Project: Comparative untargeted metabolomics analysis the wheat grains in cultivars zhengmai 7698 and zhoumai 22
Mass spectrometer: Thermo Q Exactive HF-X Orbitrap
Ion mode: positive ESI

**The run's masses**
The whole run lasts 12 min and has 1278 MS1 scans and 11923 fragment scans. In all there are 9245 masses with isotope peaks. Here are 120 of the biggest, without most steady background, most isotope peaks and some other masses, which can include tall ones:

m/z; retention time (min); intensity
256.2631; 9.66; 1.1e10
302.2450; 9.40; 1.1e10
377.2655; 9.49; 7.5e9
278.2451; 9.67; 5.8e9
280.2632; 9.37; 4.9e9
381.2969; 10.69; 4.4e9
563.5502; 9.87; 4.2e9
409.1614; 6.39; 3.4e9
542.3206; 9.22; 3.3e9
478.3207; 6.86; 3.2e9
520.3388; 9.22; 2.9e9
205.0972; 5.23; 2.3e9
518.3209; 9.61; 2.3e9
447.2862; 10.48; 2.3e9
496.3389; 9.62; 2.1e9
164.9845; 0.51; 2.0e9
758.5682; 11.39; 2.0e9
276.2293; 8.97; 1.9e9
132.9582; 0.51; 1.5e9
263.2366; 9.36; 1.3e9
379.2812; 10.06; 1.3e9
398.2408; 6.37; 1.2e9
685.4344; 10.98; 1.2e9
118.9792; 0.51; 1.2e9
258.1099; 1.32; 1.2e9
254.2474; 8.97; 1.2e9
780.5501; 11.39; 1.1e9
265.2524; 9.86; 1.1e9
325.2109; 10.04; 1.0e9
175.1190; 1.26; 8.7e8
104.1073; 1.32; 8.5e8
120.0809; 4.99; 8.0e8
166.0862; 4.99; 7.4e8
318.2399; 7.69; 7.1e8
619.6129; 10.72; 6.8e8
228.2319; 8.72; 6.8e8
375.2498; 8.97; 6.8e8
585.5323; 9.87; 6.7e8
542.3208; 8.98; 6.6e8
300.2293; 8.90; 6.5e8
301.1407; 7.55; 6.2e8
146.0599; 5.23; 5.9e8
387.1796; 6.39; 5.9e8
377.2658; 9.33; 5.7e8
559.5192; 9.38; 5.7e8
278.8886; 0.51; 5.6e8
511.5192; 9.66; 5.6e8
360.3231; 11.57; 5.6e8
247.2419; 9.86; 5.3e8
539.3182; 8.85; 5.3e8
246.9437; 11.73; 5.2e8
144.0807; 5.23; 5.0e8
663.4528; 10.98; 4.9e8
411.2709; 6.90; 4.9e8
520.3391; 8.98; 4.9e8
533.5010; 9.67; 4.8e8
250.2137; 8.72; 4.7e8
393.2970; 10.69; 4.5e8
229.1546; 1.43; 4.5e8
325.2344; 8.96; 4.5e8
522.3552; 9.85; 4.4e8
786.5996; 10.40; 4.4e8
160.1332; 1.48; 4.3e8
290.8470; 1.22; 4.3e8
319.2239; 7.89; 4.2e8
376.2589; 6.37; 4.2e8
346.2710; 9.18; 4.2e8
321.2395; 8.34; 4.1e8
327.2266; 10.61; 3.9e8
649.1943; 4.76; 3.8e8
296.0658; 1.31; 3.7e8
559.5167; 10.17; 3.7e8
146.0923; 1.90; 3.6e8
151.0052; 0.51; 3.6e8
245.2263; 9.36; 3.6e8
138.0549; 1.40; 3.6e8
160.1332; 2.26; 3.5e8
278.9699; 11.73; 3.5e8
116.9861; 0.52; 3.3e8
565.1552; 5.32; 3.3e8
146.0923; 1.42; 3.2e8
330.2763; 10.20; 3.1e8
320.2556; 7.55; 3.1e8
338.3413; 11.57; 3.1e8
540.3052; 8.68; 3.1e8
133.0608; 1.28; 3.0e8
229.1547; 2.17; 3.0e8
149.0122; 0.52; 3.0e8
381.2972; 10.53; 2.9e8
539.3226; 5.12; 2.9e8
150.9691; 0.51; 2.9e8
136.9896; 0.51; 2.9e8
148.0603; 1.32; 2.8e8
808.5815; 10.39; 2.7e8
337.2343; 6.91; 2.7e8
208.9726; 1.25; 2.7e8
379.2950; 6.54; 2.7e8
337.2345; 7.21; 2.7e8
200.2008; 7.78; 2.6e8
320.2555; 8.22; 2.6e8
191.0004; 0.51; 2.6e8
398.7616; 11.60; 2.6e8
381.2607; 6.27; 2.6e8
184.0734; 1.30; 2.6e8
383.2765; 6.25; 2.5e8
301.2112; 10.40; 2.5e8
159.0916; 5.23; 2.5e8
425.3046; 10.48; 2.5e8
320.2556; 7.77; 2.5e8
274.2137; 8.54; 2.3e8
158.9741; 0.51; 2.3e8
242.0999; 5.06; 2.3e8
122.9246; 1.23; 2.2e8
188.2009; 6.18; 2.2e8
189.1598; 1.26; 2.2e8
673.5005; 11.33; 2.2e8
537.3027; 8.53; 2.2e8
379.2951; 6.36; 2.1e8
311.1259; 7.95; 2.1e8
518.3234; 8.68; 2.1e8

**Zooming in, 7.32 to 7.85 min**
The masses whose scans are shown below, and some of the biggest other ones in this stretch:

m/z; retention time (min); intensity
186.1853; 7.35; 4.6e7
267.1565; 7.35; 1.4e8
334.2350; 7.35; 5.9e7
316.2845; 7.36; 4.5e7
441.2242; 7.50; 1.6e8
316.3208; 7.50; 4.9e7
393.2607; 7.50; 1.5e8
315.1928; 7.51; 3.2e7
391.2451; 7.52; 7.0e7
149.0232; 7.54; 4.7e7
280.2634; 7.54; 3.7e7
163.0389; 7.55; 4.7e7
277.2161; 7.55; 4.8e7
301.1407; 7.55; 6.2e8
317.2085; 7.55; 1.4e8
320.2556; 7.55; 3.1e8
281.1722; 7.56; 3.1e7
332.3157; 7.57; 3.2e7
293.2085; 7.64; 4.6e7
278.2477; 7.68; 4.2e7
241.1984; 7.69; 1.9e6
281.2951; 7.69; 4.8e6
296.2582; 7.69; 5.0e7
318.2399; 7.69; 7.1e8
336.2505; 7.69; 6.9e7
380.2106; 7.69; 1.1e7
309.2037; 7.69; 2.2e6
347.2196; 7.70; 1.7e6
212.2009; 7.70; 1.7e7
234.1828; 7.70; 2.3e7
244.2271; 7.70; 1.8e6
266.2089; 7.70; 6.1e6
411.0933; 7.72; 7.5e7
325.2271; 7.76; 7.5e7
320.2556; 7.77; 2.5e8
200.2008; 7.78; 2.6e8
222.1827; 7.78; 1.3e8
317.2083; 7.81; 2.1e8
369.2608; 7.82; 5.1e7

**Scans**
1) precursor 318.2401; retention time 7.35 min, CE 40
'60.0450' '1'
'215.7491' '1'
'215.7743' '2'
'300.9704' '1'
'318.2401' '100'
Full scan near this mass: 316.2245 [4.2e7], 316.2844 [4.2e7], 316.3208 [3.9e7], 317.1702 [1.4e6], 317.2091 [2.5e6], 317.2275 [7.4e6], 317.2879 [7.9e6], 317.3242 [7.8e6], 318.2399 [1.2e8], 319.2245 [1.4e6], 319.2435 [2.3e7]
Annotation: Tentative composition C18H33NNaO2+. Another ion of the same compound would help confirm this.

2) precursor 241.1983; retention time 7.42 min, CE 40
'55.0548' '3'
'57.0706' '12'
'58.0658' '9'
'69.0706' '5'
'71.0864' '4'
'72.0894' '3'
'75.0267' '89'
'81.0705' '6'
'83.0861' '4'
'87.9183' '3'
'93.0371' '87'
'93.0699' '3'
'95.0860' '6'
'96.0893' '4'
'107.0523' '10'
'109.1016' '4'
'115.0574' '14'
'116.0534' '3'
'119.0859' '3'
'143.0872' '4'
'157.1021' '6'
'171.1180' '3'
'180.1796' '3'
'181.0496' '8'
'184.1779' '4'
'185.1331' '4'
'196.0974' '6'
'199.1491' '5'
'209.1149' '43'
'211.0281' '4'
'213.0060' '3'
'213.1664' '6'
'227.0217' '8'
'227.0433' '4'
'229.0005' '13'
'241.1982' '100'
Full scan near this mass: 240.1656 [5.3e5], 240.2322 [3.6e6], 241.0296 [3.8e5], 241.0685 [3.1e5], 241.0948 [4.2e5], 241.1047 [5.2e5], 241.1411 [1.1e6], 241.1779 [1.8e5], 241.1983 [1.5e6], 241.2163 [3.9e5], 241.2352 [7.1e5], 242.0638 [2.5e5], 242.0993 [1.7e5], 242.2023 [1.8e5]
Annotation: Fragments with one fitting formula: 95.0860 C7H11+, 81.0705 C6H9+, 69.0706 C5H9+, 57.0706 C4H9+. The spectrum may be mixed.

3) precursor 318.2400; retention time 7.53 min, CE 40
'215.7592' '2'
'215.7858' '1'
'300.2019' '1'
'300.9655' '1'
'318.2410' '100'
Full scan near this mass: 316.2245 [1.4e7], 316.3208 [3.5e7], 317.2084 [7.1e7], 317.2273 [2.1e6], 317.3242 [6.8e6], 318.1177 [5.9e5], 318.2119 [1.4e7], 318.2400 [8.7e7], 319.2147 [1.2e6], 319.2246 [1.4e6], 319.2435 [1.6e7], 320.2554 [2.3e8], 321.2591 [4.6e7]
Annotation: Ion formula C18H33NNaO2+; adduct and structure open. Another ion of the same compound would help confirm this.

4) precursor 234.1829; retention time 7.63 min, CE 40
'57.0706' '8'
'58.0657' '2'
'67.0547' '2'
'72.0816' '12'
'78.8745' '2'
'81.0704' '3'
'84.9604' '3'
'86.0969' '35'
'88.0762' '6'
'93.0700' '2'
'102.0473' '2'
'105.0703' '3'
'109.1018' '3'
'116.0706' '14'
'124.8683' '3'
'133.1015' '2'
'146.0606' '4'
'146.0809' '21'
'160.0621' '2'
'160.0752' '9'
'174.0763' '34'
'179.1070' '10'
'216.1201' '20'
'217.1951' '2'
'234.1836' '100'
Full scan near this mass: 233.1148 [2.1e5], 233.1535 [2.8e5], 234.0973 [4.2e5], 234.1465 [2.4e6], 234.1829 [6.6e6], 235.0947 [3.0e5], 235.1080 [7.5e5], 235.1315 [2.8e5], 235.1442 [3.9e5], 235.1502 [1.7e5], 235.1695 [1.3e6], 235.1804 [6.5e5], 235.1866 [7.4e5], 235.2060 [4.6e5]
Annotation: Ion formula C13H25NNaO+; adduct and structure open. Another ion of the same compound would help confirm this.

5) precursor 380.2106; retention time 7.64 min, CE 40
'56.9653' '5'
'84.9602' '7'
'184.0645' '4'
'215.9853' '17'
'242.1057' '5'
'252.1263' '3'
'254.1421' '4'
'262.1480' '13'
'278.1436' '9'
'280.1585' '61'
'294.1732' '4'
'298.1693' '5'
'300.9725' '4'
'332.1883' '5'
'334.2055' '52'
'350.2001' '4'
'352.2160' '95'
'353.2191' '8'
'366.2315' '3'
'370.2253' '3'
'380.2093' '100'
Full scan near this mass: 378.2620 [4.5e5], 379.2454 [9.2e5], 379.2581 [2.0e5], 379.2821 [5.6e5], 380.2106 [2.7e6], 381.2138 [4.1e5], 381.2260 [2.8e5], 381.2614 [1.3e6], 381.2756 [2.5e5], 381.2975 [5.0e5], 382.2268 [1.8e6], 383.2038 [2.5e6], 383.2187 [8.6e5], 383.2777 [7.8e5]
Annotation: Losses from the precursor: CO to 352.2160, CH2O2 to 334.2055. Formula candidates: C17H34NO6S+, score 0.84. The first would be C17H33NO6S as [M+H]+. If C17H34NO6S+: fragment formulas: 352.2160 C16H34NO5S+, 350.2001 C16H32NO5S+, 334.2055 C16H32NO4S+, 332.1883 C16H30NO4S+, 298.1693 C12H28NO5S+, 280.1585 C12H26NO4S+, 278.1436 C12H24NO4S+, 262.1480 C12H24NO3S+, 254.1421 C10H24NO4S+, 242.1057 C8H20NO5S+, 184.0645 C5H14NO4S+.

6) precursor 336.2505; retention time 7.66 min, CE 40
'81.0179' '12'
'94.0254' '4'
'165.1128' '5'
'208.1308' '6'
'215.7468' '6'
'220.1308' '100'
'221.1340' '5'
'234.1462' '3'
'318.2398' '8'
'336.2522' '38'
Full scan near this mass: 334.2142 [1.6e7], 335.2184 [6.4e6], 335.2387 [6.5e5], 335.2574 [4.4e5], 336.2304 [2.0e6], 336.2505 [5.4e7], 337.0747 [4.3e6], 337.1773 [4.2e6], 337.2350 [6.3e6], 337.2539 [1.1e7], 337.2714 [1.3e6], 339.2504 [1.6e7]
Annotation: Formula candidates: C15H34N3O5+, score 0.24.

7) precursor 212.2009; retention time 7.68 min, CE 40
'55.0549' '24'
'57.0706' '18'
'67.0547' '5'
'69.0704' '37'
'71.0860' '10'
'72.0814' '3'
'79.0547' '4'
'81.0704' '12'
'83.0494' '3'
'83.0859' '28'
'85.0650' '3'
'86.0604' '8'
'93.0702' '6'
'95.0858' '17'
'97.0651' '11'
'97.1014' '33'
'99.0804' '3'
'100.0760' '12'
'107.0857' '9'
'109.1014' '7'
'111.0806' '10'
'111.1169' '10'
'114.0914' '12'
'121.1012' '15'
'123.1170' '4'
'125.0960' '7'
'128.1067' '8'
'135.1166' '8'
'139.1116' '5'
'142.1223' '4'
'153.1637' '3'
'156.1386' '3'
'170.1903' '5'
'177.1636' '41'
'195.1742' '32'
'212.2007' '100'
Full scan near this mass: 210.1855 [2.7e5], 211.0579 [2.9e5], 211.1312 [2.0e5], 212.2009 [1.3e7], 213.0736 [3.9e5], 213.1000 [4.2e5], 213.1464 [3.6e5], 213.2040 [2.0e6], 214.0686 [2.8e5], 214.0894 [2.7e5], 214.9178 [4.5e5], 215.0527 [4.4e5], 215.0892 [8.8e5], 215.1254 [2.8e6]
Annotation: Ion formula C13H26NO+; adduct and structure open.
Peak formulas, by exact mass: 55.0549 C4H7+; 57.0706 C4H9+; 67.0547 C5H7+; 69.0704 C5H9+; 71.0860 C5H11+; 72.0814 C4H10N+; 79.0547 C6H7+; 81.0704 C6H9+; 83.0494 C5H7O+; 83.0859 C6H11+; 85.0650 C5H9O+; 86.0604 C4H8NO+; 93.0702 C7H9+; 95.0858 C7H11+; 97.0651 C6H9O+; 97.1014 C7H13+; 99.0804 C6H11O+; 100.0760 C5H10NO+; 107.0857 C8H11+; 109.1014 C8H13+; 111.0806 C7H11O+; 111.1169 C8H15+; 114.0914 C6H12NO+ (C7H14 lost); 123.1170 C9H15+ (C4H11NO lost); 125.0960 C8H13O+ (C5H13N lost); 128.1067 C7H14NO+ (C6H12 lost); 135.1166 C10H15+; 139.1116 C9H15O+ (C4H11N lost); 142.1223 C8H16NO+ (C5H10 lost); 153.1637 C11H21+ (C2H5NO lost); 156.1386 C9H18NO+ (C4H8 lost); 170.1903 C11H24N+ (C2H2O lost); 177.1636 C13H21+ (H2O + NH3 lost); 195.1742 C13H23O+ (NH3 lost); 212.2007 C13H26NO+ precursor

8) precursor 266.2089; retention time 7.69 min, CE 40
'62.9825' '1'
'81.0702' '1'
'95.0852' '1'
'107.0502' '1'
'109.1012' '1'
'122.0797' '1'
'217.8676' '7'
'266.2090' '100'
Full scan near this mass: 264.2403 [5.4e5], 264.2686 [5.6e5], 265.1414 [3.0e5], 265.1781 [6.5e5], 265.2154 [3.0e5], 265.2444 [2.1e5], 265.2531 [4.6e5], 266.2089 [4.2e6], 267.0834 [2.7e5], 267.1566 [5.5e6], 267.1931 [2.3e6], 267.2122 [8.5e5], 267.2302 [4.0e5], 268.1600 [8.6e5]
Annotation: Unknown.

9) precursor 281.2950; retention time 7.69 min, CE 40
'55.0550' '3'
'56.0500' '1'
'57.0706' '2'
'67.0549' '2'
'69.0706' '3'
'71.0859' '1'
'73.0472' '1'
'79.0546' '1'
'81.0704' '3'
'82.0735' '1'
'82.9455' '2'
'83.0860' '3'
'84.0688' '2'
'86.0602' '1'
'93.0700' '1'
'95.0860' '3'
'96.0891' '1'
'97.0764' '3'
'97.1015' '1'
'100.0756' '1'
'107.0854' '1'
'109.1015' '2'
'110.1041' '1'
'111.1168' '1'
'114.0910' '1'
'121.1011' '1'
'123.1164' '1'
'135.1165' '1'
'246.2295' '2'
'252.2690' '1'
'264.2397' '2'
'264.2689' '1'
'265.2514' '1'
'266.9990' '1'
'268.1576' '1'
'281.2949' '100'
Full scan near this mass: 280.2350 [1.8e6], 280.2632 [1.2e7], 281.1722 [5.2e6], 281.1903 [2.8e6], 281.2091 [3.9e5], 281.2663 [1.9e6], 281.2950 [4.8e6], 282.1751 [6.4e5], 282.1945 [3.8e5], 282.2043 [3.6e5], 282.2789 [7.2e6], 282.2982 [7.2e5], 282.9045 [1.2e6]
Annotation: Ion formula C18H37N2+; adduct and structure open. Another ion of the same compound would help confirm this.
Peak formulas, by exact mass: 55.0550 C4H7+; 56.0500 C3H6N+; 57.0706 C4H9+; 67.0549 C5H7+; 69.0706 C5H9+; 71.0859 C5H11+; 79.0546 C6H7+; 81.0704 C6H9+; 83.0860 C6H11+; 93.0700 C7H9+; 95.0860 C7H11+; 97.0764 C5H9N2+; 97.1015 C7H13+; 107.0854 C8H11+; 109.1015 C8H13+; 111.1168 C8H15+; 121.1011 C9H13+; 123.1164 C9H15+; 135.1165 C10H15+; 252.2690 C17H34N+ (CH3N lost); 264.2689 C18H34N+ (NH3 lost); 281.2949 C18H37N2+ precursor

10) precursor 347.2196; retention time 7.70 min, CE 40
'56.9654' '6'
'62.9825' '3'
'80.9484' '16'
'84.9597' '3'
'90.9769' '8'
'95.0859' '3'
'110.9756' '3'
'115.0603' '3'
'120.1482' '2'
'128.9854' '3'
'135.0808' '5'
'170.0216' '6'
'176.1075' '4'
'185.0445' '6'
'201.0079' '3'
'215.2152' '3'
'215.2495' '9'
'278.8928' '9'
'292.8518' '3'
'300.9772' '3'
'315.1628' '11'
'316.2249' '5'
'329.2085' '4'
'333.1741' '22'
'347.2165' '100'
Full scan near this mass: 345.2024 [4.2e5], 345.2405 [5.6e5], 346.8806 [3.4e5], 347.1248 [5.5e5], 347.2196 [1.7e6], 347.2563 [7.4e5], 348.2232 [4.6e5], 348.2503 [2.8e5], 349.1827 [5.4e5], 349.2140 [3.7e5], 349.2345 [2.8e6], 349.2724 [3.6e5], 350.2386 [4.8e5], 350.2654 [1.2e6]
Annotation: Fragments with one fitting formula: 135.0808 C9H11O+, 95.0859 C7H11+.

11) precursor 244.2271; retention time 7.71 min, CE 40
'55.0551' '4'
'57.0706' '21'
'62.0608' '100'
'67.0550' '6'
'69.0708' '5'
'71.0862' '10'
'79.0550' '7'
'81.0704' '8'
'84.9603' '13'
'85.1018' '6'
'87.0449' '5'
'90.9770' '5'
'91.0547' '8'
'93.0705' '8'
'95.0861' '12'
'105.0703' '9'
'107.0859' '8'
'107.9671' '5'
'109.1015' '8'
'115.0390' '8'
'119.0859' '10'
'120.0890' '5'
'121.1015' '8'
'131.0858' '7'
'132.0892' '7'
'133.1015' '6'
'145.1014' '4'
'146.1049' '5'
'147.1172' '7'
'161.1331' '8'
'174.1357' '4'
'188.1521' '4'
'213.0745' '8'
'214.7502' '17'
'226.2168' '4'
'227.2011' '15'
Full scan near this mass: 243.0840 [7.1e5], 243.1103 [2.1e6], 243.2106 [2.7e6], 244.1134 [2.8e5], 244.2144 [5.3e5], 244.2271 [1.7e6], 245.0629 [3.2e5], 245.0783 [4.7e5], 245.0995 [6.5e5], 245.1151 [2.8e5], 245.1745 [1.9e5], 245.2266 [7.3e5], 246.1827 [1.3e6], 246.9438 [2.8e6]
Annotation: Fragments are those of a N-acylethanolamine. Mass fits NAE 12:0, C14H29NO2, as [M+H]+. Branching and the place of the chain on the backbone are not determined.
Peak formulas, by exact mass: 55.0551 C4H7+; 57.0706 C4H9+; 62.0608 C2H8NO+; 67.0550 C5H7+; 69.0708 C5H9+; 71.0862 C5H11+; 79.0550 C6H7+; 81.0704 C6H9+; 85.1018 C6H13+; 87.0449 C4H7O2+; 91.0547 C7H7+; 93.0705 C7H9+; 95.0861 C7H11+; 105.0703 C8H9+; 107.0859 C8H11+; 109.1015 C8H13+; 119.0859 C9H11+; 121.1015 C9H13+; 133.1015 C10H13+; 226.2168 C14H28NO+ (H2O lost); 227.2011 C14H27O2+ (NH3 lost)

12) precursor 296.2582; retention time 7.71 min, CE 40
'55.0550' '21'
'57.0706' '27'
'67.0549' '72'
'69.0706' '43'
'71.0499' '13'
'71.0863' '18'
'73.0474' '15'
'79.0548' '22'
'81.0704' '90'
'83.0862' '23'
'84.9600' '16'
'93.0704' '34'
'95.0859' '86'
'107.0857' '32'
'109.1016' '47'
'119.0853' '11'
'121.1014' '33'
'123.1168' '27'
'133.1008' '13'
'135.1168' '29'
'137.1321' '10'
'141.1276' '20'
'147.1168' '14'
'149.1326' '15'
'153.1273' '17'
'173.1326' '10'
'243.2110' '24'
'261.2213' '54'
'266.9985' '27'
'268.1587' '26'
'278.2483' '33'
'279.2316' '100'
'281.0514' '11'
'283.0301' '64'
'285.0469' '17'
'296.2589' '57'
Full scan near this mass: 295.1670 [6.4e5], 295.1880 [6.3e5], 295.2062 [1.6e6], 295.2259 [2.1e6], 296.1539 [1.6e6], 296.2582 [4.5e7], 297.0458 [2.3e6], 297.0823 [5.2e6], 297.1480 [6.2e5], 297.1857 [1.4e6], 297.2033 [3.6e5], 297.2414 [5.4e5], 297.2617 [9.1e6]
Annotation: Ion formula C18H34NO2+; adduct and structure open.
Peak formulas, by exact mass: 55.0550 C4H7+; 57.0706 C4H9+; 67.0549 C5H7+; 69.0706 C5H9+; 71.0499 C4H7O+; 71.0863 C5H11+; 79.0548 C6H7+; 81.0704 C6H9+; 83.0862 C6H11+; 93.0704 C7H9+; 95.0859 C7H11+; 107.0857 C8H11+; 109.1016 C8H13+; 119.0853 C9H11+; 121.1014 C9H13+; 123.1168 C9H15+; 133.1008 C10H13+; 135.1168 C10H15+; 137.1321 C10H17+; 141.1276 C9H17O+; 147.1168 C11H15+; 149.1326 C11H17+; 153.1273 C10H17O+; 243.2110 C18H27+ (2 H2O + NH3 lost); 261.2213 C18H29O+ (H2O + NH3 lost); 278.2483 C18H32NO+ (H2O lost); 279.2316 C18H31O2+ (NH3 lost); 296.2589 C18H34NO2+ precursor

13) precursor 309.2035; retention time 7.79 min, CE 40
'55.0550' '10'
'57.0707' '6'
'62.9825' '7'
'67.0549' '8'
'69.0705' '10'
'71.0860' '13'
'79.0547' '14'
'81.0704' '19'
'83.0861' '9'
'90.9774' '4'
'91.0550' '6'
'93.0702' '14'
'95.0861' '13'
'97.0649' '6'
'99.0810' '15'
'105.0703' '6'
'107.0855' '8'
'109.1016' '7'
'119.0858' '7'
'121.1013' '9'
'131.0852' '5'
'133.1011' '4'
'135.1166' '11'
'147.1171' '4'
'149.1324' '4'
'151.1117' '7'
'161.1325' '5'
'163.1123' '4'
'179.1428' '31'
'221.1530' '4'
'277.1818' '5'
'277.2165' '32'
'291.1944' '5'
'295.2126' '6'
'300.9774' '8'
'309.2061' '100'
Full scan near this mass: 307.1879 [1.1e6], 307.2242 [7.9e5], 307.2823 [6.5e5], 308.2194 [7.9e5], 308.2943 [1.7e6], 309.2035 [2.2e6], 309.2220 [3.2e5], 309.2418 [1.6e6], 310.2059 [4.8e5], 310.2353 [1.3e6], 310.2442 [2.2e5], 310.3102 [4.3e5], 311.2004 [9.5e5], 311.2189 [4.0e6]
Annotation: Tentative composition C18H29O4+.
Peak formulas, by exact mass: 55.0550 C4H7+; 57.0707 C4H9+; 67.0549 C5H7+; 69.0705 C5H9+; 71.0860 C5H11+; 79.0547 C6H7+; 81.0704 C6H9+; 83.0861 C6H11+; 91.0550 C7H7+; 93.0702 C7H9+; 95.0861 C7H11+; 97.0649 C6H9O+; 99.0810 C6H11O+; 105.0703 C8H9+; 107.0855 C8H11+; 109.1016 C8H13+; 119.0858 C9H11+; 121.1013 C9H13+; 131.0852 C10H11+; 133.1011 C10H13+; 135.1166 C10H15+; 147.1171 C11H15+; 149.1324 C11H17+; 151.1117 C10H15O+; 161.1325 C12H17+; 163.1123 C11H15O+; 179.1428 C12H19O+; 277.1818 C17H25O3+ (CH4O lost); 309.2061 C18H29O4+ precursor

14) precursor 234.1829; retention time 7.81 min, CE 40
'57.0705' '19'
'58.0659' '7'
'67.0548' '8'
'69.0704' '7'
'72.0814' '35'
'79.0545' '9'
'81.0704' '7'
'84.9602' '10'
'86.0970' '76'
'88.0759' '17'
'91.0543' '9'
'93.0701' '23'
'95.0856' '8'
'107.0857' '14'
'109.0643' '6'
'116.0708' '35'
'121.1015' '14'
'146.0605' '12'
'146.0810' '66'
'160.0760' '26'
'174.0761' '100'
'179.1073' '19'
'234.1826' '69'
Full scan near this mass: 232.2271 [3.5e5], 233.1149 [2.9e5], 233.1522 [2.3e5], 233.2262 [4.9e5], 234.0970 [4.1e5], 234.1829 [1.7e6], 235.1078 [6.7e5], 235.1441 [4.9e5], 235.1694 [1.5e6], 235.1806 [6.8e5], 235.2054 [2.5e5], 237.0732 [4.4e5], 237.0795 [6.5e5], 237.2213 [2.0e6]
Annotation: Ion formula C13H25NNaO+; adduct and structure open. Another ion of the same compound would help confirm this.

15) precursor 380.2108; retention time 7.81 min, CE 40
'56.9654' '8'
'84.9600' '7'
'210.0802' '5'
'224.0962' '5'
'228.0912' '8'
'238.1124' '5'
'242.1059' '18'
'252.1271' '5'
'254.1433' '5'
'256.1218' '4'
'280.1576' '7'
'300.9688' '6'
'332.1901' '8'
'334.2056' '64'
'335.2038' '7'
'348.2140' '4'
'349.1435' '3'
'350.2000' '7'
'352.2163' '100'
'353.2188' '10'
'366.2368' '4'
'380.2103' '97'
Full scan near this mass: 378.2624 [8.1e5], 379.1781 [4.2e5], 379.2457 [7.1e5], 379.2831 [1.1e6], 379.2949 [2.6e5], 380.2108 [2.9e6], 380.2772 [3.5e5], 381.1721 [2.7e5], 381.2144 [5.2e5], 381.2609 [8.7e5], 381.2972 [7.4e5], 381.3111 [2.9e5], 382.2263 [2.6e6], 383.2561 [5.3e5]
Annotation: Losses from the precursor: CO to 352.2163, CH2O2 to 334.2056. Formula candidates: C17H34NO6S+, score 0.65. The first would be C17H33NO6S as [M+H]+. If C17H34NO6S+: fragments: 352.2163 C16H34NO5S+, 350.2000 C16H32NO5S+, 334.2056 C16H32NO4S+, 332.1901 C16H30NO4S+, 280.1576 C12H26NO4S+, 256.1218 C9H22NO5S+, 254.1433 C10H24NO4S+, 252.1271 C10H22NO4S+, 242.1059 C8H20NO5S+, 238.1124 C9H20NO4S+, 228.0912 C7H18NO5S+, 224.0962 C8H18NO4S+, 210.0802 C7H16NO4S+.

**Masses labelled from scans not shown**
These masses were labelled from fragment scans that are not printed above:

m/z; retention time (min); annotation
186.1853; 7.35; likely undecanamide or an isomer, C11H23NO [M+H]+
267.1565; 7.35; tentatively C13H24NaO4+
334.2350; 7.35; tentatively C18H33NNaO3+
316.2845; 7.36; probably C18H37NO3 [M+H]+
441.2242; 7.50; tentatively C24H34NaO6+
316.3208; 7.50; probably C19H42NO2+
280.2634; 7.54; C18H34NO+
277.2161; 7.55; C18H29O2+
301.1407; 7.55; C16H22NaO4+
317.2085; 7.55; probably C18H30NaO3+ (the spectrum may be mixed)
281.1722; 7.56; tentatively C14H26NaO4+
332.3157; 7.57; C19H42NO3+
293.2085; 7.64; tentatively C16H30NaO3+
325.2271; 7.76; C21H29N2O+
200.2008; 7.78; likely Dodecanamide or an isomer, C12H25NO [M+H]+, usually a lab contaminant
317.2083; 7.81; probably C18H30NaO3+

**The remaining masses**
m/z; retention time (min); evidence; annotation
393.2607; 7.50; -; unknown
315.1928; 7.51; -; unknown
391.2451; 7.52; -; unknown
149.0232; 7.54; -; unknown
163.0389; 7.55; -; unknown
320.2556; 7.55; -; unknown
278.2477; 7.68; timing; probably [M+H-H2O]+ of the molecule that gives 296.2582 (C18H33NO2)
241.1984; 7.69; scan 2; unknown
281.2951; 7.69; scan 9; probably C18H37N2+
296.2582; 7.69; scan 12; C18H34NO2+, which with 318.2399 and 278.2477 fits [M+H]+ of C18H33NO2
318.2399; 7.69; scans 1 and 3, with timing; probably [M+Na]+ of the molecule that gives 296.2582 (C18H33NO2)
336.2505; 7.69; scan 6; unknown
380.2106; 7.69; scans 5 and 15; unknown
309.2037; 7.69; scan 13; tentatively C18H29O4+
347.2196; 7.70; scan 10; unknown
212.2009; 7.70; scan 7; C13H26NO+
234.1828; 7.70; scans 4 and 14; probably C13H25NNaO+
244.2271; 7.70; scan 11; NAE 12:0, C14H29NO2 [M+H]+
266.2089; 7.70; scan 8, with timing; probably [M+Na]+ of the molecule that gives 244.2271 (NAE 12:0)
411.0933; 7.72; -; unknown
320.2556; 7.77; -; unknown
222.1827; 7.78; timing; probably [M+Na]+ of the molecule that gives 200.2008 (likely Dodecanamide or an isomer), usually a lab contaminant
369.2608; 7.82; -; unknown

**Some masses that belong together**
- At 7.69 min, 3 masses probably come from one molecule, C18H33NO2: 296.2582 [M+H]+, 318.2399 [M+Na]+ and 278.2477 [M+H-H2O]+.
- At 7.70 min, 2 masses probably come from one molecule, NAE 12:0 (C14H29NO2): 244.2271 [M+H]+ and 266.2089 [M+Na]+.
- At 7.78 min, 2 masses probably come from one molecule, likely Dodecanamide or an isomer (C12H25NO), usually a lab contaminant: 200.2008 [M+H]+ and 222.1827 [M+Na]+.